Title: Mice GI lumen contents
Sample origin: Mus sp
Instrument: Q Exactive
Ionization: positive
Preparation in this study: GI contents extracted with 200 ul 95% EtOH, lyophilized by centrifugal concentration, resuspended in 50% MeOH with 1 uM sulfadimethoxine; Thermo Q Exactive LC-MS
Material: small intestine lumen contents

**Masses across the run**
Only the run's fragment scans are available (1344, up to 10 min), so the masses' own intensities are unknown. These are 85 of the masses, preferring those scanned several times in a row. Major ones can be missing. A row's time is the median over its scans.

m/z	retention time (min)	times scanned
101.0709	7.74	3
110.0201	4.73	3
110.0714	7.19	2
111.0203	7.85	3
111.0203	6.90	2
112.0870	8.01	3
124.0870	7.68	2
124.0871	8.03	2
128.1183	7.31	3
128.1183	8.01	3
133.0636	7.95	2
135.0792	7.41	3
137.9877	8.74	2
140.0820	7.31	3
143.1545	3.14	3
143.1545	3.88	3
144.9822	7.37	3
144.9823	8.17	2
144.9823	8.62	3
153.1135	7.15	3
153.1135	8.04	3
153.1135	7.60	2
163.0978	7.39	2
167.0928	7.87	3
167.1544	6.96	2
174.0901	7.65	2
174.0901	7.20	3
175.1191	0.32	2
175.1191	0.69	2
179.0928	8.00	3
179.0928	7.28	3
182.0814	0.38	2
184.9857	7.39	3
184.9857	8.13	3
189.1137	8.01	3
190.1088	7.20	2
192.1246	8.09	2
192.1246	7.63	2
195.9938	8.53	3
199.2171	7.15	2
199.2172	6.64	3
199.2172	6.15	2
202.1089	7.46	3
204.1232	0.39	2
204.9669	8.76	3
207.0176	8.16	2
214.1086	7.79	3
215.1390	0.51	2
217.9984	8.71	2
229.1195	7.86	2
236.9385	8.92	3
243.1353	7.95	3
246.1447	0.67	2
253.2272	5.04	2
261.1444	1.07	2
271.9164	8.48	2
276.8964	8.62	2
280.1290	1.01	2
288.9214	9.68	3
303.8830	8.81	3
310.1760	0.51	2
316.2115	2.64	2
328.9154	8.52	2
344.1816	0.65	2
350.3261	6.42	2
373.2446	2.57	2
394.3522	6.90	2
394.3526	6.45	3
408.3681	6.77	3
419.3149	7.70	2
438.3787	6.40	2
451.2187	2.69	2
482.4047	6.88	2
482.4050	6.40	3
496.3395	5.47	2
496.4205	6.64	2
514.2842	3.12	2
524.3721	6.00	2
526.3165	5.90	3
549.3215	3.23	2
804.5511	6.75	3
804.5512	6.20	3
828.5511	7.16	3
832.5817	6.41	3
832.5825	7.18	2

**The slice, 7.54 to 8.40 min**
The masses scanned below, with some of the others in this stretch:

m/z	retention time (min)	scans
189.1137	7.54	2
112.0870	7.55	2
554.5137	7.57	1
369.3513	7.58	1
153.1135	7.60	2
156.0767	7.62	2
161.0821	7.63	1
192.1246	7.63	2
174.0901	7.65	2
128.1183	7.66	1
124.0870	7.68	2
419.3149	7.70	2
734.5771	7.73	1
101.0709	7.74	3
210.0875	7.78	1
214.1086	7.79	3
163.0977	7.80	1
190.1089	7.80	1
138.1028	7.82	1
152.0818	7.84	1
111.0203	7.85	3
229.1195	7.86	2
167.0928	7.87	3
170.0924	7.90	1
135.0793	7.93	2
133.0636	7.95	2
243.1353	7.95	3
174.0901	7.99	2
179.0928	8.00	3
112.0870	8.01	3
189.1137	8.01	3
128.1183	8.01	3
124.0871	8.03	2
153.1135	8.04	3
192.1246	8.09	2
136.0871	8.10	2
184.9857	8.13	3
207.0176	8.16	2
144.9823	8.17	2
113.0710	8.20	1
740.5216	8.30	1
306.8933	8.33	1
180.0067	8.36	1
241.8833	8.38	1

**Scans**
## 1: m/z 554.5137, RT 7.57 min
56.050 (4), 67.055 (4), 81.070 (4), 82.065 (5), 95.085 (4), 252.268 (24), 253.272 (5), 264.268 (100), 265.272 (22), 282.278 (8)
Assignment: Ion C34H68NO4+, likely [M+H]+ of C34H67NO4; structure open. Estimated probability 0.97.
Peak assignments:
  81.070: C6H9+
  82.065: C5H8N+
  252.268: C17H34N+
  264.268: C18H34N+
  282.278: C18H36NO+

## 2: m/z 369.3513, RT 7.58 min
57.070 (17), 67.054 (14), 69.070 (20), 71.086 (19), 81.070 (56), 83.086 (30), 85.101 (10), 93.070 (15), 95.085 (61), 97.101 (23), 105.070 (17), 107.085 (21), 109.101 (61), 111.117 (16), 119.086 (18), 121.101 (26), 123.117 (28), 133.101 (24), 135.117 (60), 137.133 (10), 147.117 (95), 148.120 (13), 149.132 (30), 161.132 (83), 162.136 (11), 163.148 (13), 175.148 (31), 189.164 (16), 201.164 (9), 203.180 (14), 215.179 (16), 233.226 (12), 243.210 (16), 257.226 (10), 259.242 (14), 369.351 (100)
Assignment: Ion formula C27H45+; adduct and structure open. Estimated probability 1.00. Likely class: Steroids and steroid derivatives.
Peak assignments:
  57.070: C4H9+
  67.054: C5H7+
  69.070: C5H9+
  71.086: C5H11+
  81.070: C6H9+
  83.086: C6H11+
  85.101: C6H13+
  93.070: C7H9+
  95.085: C7H11+
  97.101: C7H13+
  105.070: C8H9+
  107.085: C8H11+
  109.101: C8H13+
  111.117: C8H15+
  119.086: C9H11+
  121.101: C9H13+
  123.117: C9H15+
  133.101: C10H13+
  135.117: C10H15+
  137.133: C10H17+
  147.117: C11H15+
  149.132: C11H17+
  161.132: C12H17+
  163.148: C12H19+
  175.148: C13H19+
  189.164: C14H21+
  201.164: C15H21+
  203.180: C15H23+
  215.179: C16H23+
  233.226: C17H29+
  243.210: C18H27+
  257.226: C19H29+
  259.242: C19H31+
  369.351: C27H45+ precursor

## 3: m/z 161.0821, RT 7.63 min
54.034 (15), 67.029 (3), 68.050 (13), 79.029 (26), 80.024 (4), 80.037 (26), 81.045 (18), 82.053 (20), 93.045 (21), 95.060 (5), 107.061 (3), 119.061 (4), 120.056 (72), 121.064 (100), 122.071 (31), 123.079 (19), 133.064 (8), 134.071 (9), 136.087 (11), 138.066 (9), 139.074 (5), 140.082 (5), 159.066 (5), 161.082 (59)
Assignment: Ion formula C8H9N4+; adduct and structure open. Estimated probability 1.00.
Peak assignments:
  54.034: C3H4N+
  68.050: C4H6N+ (loss of C4H3N3)
  79.029: C4H3N2+ (loss of C4H6N2)
  80.037: C4H4N2+•
  81.045: C4H5N2+ (loss of C4H4N2)
  93.045: C5H5N2+ (loss of C3H4N2)
  95.060: C5H7N2+ (loss of C3H2N2)
  120.056: C6H6N3+ (loss of C2H3N)
  121.064: C6H7N3+•
  122.071: C6H8N3+ (loss of C2HN)
  134.071: C7H8N3+ (loss of HCN)
  161.082: C8H9N4+ precursor

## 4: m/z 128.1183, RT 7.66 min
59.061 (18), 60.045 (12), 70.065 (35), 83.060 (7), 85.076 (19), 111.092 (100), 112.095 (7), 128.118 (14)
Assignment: Ion formula C6H14N3+; adduct and structure open. Estimated probability 1.00.
Candidates for C6H13N3 [M+H]+, with the chance of each:
  2-(2-methyl-4,5-dihydroimidazol-1-yl)ethanamine, CC1=NCCN1CCN 0.10
  other 0.90
Peak assignments:
  59.061: C2H7N2+ (loss of C4H7N)
  70.065: C4H8N+ (loss of C2H6N2)
  83.060: C4H7N2+ (loss of C2H7N)
  85.076: C4H9N2+ (loss of C2H5N)
  111.092: C6H11N2+ (loss of NH3)
  128.118: C6H14N3+ precursor

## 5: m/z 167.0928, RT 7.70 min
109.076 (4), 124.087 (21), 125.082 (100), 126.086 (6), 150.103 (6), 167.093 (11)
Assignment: Ion C7H11N4O+, likely [M+H]+ of C7H10N4O; structure open. Estimated probability 0.95. Likely class: Organonitrogen compounds.
Candidates for C7H10N4O [M+H]+, with the chance of each:
  CC(=O)Nc1nc(C)nc(C)n1 (in silico) 0.06
  CC(=O)Nc1nnc(C)c(C)n1 (in silico) 0.05
  N-[6-(methylamino)pyrimidin-4-yl]acetamide, CNc1cc(NC(C)=O)ncn1 0.04
  other 0.85
Peak assignments:
  124.087: C6H10N3+ (loss of HNCO)
  125.082: C5H9N4+ (loss of C2H2O)
  167.093: C7H11N4O+ precursor

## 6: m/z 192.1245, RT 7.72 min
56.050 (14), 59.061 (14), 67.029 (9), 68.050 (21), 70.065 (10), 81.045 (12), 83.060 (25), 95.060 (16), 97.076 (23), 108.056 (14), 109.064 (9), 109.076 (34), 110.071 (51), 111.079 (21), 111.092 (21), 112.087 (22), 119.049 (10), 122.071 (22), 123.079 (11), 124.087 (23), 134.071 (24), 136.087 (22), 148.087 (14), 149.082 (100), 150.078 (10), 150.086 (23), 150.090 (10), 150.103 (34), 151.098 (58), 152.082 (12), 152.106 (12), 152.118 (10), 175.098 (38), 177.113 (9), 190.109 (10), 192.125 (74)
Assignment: Ion formula C9H14N5+; adduct and structure open. Estimated probability 0.98.
Peak assignments:
  56.050: C3H6N+
  59.061: C2H7N2+
  67.029: C3H3N2+
  68.050: C4H6N+
  70.065: C4H8N+
  81.045: C4H5N2+
  83.060: C4H7N2+
  95.060: C5H7N2+ (loss of C4H7N3)
  97.076: C5H9N2+ (loss of C4H5N3)
  108.056: C5H6N3+ (loss of C4H8N2)
  109.076: C6H9N2+ (loss of C3H5N3)
  110.071: C5H8N3+ (loss of C4H6N2)
  111.092: C6H11N2+ (loss of C3H3N3)
  112.087: C5H10N3+ (loss of C4H4N2)
  122.071: C6H8N3+ (loss of C3H6N2)
  123.079: C6H9N3+•
  124.087: C6H10N3+ (loss of C3H4N2)
  134.071: C7H8N3+ (loss of C2H6N2)
  136.087: C7H10N3+ (loss of C2H4N2)
  148.087: C8H10N3+ (loss of CH4N2)
  149.082: C7H9N4+ (loss of C2H5N)
  150.078: C6H8N5+ (loss of C3H6)
  150.103: C8H12N3+ (loss of CH2N2)
  151.098: C7H11N4+ (loss of C2H3N)
  152.106: C7H12N4+•
  152.118: C8H14N3+ (loss of CN2)
  175.098: C9H11N4+ (loss of NH3)
  192.125: C9H14N5+ precursor

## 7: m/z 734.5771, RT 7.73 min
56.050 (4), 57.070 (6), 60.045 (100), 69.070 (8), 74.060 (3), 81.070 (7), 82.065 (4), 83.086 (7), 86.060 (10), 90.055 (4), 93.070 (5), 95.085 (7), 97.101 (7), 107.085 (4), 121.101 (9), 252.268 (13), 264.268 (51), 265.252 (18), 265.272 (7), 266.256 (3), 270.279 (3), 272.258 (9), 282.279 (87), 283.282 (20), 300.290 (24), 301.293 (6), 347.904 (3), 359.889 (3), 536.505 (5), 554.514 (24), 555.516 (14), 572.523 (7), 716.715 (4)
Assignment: Ion C40H80NO10+, likely [M+H]+ of C40H79NO10; structure open. Estimated probability 0.98.
Peak assignments:
  56.050: C3H6N+
  57.070: C4H9+
  60.045: C2H6NO+
  69.070: C5H9+
  81.070: C6H9+
  83.086: C6H11+
  86.060: C4H8NO+
  90.055: C3H8NO2+
  93.070: C7H9+
  95.085: C7H11+
  97.101: C7H13+
  121.101: C9H13+
  252.268: C17H34N+
  264.268: C18H34N+
  265.252: C18H33O+
  272.258: C16H34NO2+
  282.279: C18H36NO+
  300.290: C18H38NO2+
  536.505: C34H66NO3+
  554.514: C34H68NO4+
  572.523: C34H70NO5+

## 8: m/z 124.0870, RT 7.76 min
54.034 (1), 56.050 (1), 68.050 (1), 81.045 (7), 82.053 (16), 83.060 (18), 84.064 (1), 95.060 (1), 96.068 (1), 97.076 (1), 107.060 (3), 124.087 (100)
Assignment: Ion formula C6H10N3+; adduct and structure open. Estimated probability 1.00.
Peak assignments:
  54.034: C3H4N+ (loss of C3H6N2)
  56.050: C3H6N+ (loss of C3H4N2)
  81.045: C4H5N2+ (loss of C2H5N)
  83.060: C4H7N2+ (loss of C2H3N)
  97.076: C5H9N2+ (loss of HCN)
  107.060: C6H7N2+ (loss of NH3)
  124.087: C6H10N3+ precursor

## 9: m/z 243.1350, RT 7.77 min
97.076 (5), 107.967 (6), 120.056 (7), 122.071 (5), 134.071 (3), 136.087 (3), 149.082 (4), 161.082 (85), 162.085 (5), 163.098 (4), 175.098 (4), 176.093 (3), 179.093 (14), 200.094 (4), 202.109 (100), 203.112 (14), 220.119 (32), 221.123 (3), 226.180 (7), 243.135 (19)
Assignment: Ion formula C12H15N6+; adduct and structure open. This ion alone may not settle the call. Estimated probability 0.97.
Peak assignments:
  97.076: C5H9N2+
  120.056: C6H6N3+
  122.071: C6H8N3+
  161.082: C8H9N4+ (loss of C4H6N2)
  202.109: C10H12N5+ (loss of C2H3N)
  243.135: C12H15N6+ precursor

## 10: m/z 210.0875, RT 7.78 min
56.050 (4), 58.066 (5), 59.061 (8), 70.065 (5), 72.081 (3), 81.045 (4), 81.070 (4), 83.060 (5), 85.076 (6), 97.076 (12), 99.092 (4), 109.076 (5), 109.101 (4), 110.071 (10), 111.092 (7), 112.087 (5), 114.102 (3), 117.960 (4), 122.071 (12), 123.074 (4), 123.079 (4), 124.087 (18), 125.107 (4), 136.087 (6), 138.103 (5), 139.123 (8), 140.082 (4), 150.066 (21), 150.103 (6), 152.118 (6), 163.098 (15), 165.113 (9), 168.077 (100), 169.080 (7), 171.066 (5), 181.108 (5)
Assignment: Ion formula C9H12N3O3+; adduct and structure open. Estimated probability 0.99.
Peak assignments:
  56.050: C3H6N+
  58.066: C3H8N+
  59.061: C2H7N2+
  70.065: C4H8N+
  81.045: C4H5N2+
  81.070: C6H9+
  83.060: C4H7N2+
  85.076: C4H9N2+
  97.076: C5H9N2+
  109.076: C6H9N2+
  110.071: C5H8N3+
  111.092: C6H11N2+ (loss of C3HNO3)
  112.087: C5H10N3+ (loss of C4H2O3)
  122.071: C6H8N3+ (loss of C3H4O3)
  124.087: C6H10N3+ (loss of C3H2O3)
  136.087: C7H10N3+ (loss of C2H2O3)
  138.103: C7H12N3+ (loss of C2O3)
  150.066: C7H8N3O+ (loss of C2H4O2)
  168.077: C7H10N3O2+ (loss of C2H2O)

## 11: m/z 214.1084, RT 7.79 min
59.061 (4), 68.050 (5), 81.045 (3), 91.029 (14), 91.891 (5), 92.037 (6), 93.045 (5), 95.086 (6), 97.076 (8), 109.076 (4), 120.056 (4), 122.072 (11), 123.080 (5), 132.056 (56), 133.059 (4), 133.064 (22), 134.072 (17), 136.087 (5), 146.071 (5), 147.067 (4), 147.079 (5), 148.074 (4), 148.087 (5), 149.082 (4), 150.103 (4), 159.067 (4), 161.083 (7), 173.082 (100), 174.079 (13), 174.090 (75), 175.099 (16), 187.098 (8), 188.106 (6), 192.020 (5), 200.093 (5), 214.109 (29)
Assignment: Ion formula C11H12N5+; adduct and structure open. Estimated probability 0.96.
Peak assignments:
  68.050: C4H6N+
  91.029: C5H3N2+
  93.045: C5H5N2+
  97.076: C5H9N2+
  109.076: C6H9N2+
  122.072: C6H8N3+ (loss of C5H4N2)
  132.056: C7H6N3+ (loss of C4H6N2)
  133.064: C7H7N3+•
  134.072: C7H8N3+ (loss of C4H4N2)
  136.087: C7H10N3+ (loss of C4H2N2)
  146.071: C8H8N3+ (loss of C3H4N2)
  148.087: C8H10N3+ (loss of C3H2N2)
  149.082: C7H9N4+ (loss of C4H3N)
  161.083: C8H9N4+ (loss of C3H3N)
  173.082: C9H9N4+ (loss of C2H3N)
  174.090: C9H10N4+•
  175.099: C9H11N4+ (loss of C2HN)
  187.098: C10H11N4+ (loss of HCN)
  200.093: C10H10N5+ (loss of CH2)
  214.109: C11H12N5+ precursor

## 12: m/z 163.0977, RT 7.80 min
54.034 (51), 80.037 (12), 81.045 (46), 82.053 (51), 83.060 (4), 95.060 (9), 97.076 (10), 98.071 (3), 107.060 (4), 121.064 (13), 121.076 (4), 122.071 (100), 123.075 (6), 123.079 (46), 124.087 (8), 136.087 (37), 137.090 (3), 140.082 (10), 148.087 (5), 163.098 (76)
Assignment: Ion formula C8H11N4+; adduct and structure open. Estimated probability 1.00.
Peak assignments:
  54.034: C3H4N+
  80.037: C4H4N2+•
  81.045: C4H5N2+ (loss of C4H6N2)
  83.060: C4H7N2+ (loss of C4H4N2)
  95.060: C5H7N2+ (loss of C3H4N2)
  97.076: C5H9N2+ (loss of C3H2N2)
  107.060: C6H7N2+ (loss of C2H4N2)
  121.064: C6H7N3+•
  121.076: C7H9N2+ (loss of CH2N2)
  122.071: C6H8N3+ (loss of C2H3N)
  123.079: C6H9N3+•
  124.087: C6H10N3+ (loss of C2HN)
  136.087: C7H10N3+ (loss of HCN)
  163.098: C8H11N4+ precursor

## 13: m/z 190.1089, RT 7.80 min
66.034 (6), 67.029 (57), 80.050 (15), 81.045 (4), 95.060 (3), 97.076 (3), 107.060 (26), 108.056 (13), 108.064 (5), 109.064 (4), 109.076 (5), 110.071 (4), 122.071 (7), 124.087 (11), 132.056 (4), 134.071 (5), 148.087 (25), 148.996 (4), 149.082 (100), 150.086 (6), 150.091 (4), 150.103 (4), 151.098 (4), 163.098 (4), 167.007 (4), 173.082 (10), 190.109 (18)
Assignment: Ion formula C9H12N5+; adduct and structure open. Estimated probability 0.99.
Peak assignments:
  66.034: C4H4N+
  67.029: C3H3N2+
  80.050: C5H6N+
  81.045: C4H5N2+
  107.060: C6H7N2+ (loss of C3H5N3)
  108.056: C5H6N3+ (loss of C4H6N2)
  109.076: C6H9N2+ (loss of C3H3N3)
  110.071: C5H8N3+ (loss of C4H4N2)
  122.071: C6H8N3+ (loss of C3H4N2)
  124.087: C6H10N3+ (loss of C3H2N2)
  134.071: C7H8N3+ (loss of C2H4N2)
  148.087: C8H10N3+ (loss of CH2N2)
  149.082: C7H9N4+ (loss of C2H3N)
  151.098: C7H11N4+ (loss of C2HN)
  173.082: C9H9N4+ (loss of NH3)
  190.109: C9H12N5+ precursor

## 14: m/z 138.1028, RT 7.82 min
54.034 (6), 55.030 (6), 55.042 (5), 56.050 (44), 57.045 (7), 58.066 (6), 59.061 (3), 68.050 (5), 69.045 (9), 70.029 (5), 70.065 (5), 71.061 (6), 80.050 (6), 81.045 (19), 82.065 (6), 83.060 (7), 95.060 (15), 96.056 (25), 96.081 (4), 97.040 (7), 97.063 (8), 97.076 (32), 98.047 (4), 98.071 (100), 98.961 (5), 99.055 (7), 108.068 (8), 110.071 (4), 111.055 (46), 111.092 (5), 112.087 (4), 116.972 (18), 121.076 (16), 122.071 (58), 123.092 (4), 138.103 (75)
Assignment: Ion formula C7H12N3+; adduct and structure open. Estimated probability 0.96.
Peak assignments:
  54.034: C3H4N+ (loss of C4H8N2)
  55.030: C2H3N2+ (loss of C5H9N)
  56.050: C3H6N+ (loss of C4H6N2)
  57.045: C2H5N2+ (loss of C5H7N)
  58.066: C3H8N+ (loss of C4H4N2)
  68.050: C4H6N+ (loss of C3H6N2)
  69.045: C3H5N2+ (loss of C4H7N)
  70.065: C4H8N+ (loss of C3H4N2)
  71.061: C3H7N2+ (loss of C4H5N)
  80.050: C5H6N+ (loss of C2H6N2)
  81.045: C4H5N2+ (loss of C3H7N)
  82.065: C5H8N+ (loss of C2H4N2)
  83.060: C4H7N2+ (loss of C3H5N)
  95.060: C5H7N2+ (loss of C2H5N)
  96.056: C4H6N3+ (loss of C3H6)
  96.081: C6H10N+ (loss of CH2N2)
  97.076: C5H9N2+ (loss of C2H3N)
  98.071: C4H8N3+ (loss of C3H4)
  110.071: C5H8N3+ (loss of C2H4)
  111.092: C6H11N2+ (loss of HCN)
  121.076: C7H9N2+ (loss of NH3)
  122.071: C6H8N3+ (loss of CH4)
  138.103: C7H12N3+ precursor

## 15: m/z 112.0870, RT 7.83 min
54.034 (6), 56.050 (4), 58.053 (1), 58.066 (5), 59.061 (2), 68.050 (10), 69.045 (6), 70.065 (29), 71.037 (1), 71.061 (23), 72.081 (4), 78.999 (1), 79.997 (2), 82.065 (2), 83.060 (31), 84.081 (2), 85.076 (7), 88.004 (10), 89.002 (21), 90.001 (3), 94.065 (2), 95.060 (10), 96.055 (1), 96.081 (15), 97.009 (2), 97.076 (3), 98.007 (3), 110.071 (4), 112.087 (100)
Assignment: Ion formula C5H10N3+; adduct and structure open. Estimated probability 1.00.
Peak assignments:
  54.034: C3H4N+ (loss of C2H6N2)
  56.050: C3H6N+ (loss of C2H4N2)
  58.066: C3H8N+ (loss of C2H2N2)
  59.061: C2H7N2+ (loss of C3H3N)
  68.050: C4H6N+ (loss of CH4N2)
  69.045: C3H5N2+ (loss of C2H5N)
  70.065: C4H8N+ (loss of CH2N2)
  71.061: C3H7N2+ (loss of C2H3N)
  72.081: C4H10N+ (loss of CN2)
  83.060: C4H7N2+ (loss of CH3N)
  85.076: C4H9N2+ (loss of HCN)
  95.060: C5H7N2+ (loss of NH3)
  112.087: C5H10N3+ precursor

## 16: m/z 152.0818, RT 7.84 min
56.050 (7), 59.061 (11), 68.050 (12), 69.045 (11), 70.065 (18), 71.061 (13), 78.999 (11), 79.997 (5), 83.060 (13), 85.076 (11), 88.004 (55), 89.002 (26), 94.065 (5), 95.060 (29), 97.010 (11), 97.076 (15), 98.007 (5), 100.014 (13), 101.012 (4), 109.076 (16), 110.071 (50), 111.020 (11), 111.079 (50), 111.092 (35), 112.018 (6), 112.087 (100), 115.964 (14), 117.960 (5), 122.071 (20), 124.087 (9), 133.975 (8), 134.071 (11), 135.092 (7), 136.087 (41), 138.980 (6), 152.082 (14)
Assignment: Ion formula C7H10N3O+; adduct and structure open. Estimated probability 0.99.
Peak assignments:
  56.050: C3H6N+ (loss of C4H4N2O)
  59.061: C2H7N2+ (loss of C5H3NO)
  68.050: C4H6N+ (loss of C3H4N2O)
  69.045: C3H5N2+ (loss of C4H5NO)
  70.065: C4H8N+ (loss of C3H2N2O)
  71.061: C3H7N2+ (loss of C4H3NO)
  83.060: C4H7N2+ (loss of C3H3NO)
  85.076: C4H9N2+ (loss of C3HNO)
  94.065: C6H8N+ (loss of CH2N2O)
  95.060: C5H7N2+ (loss of C2H3NO)
  97.076: C5H9N2+ (loss of C2HNO)
  109.076: C6H9N2+ (loss of HNCO)
  110.071: C5H8N3+ (loss of C2H2O)
  122.071: C6H8N3+ (loss of CH2O)
  124.087: C6H10N3+ (loss of CO)
  134.071: C7H8N3+ (loss of H2O)
  152.082: C7H10N3O+ precursor

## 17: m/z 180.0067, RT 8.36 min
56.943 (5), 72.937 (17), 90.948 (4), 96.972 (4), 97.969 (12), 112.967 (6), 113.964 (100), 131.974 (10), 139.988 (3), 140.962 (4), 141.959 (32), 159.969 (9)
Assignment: Likely inorganic or metal-containing ion. Estimated probability 0.80.

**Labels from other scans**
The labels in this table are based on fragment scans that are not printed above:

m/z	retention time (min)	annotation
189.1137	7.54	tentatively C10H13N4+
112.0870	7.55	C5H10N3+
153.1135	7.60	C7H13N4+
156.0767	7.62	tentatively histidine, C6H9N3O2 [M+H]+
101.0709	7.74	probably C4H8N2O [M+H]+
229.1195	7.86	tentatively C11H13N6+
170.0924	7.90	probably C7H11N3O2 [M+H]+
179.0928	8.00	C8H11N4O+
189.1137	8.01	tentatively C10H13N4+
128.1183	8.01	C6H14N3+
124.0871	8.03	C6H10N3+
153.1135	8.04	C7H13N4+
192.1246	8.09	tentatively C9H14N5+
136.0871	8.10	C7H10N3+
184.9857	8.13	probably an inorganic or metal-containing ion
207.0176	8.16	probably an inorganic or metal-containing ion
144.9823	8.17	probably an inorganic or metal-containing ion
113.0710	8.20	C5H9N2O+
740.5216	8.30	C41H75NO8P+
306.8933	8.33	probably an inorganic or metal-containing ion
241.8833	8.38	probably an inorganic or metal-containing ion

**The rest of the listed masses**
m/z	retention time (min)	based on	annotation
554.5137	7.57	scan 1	probably C34H67NO4 [M+H]+
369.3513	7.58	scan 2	C27H45+
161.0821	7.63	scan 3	C8H9N4+
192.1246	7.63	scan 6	C9H14N5+
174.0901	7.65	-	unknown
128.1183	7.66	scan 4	C6H14N3+
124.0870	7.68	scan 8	C6H10N3+
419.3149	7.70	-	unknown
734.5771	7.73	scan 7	probably C40H79NO10 [M+H]+
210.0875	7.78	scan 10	C9H12N3O3+
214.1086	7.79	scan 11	C11H12N5+
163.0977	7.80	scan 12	C8H11N4+
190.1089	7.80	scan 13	C9H12N5+
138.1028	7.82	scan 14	C7H12N3+
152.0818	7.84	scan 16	C7H10N3O+
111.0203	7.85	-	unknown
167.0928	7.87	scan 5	probably C7H10N4O [M+H]+
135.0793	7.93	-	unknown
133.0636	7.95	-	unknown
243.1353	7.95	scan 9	probably C12H15N6+
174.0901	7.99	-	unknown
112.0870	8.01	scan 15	C5H10N3+
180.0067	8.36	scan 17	probably an inorganic or metal-containing ion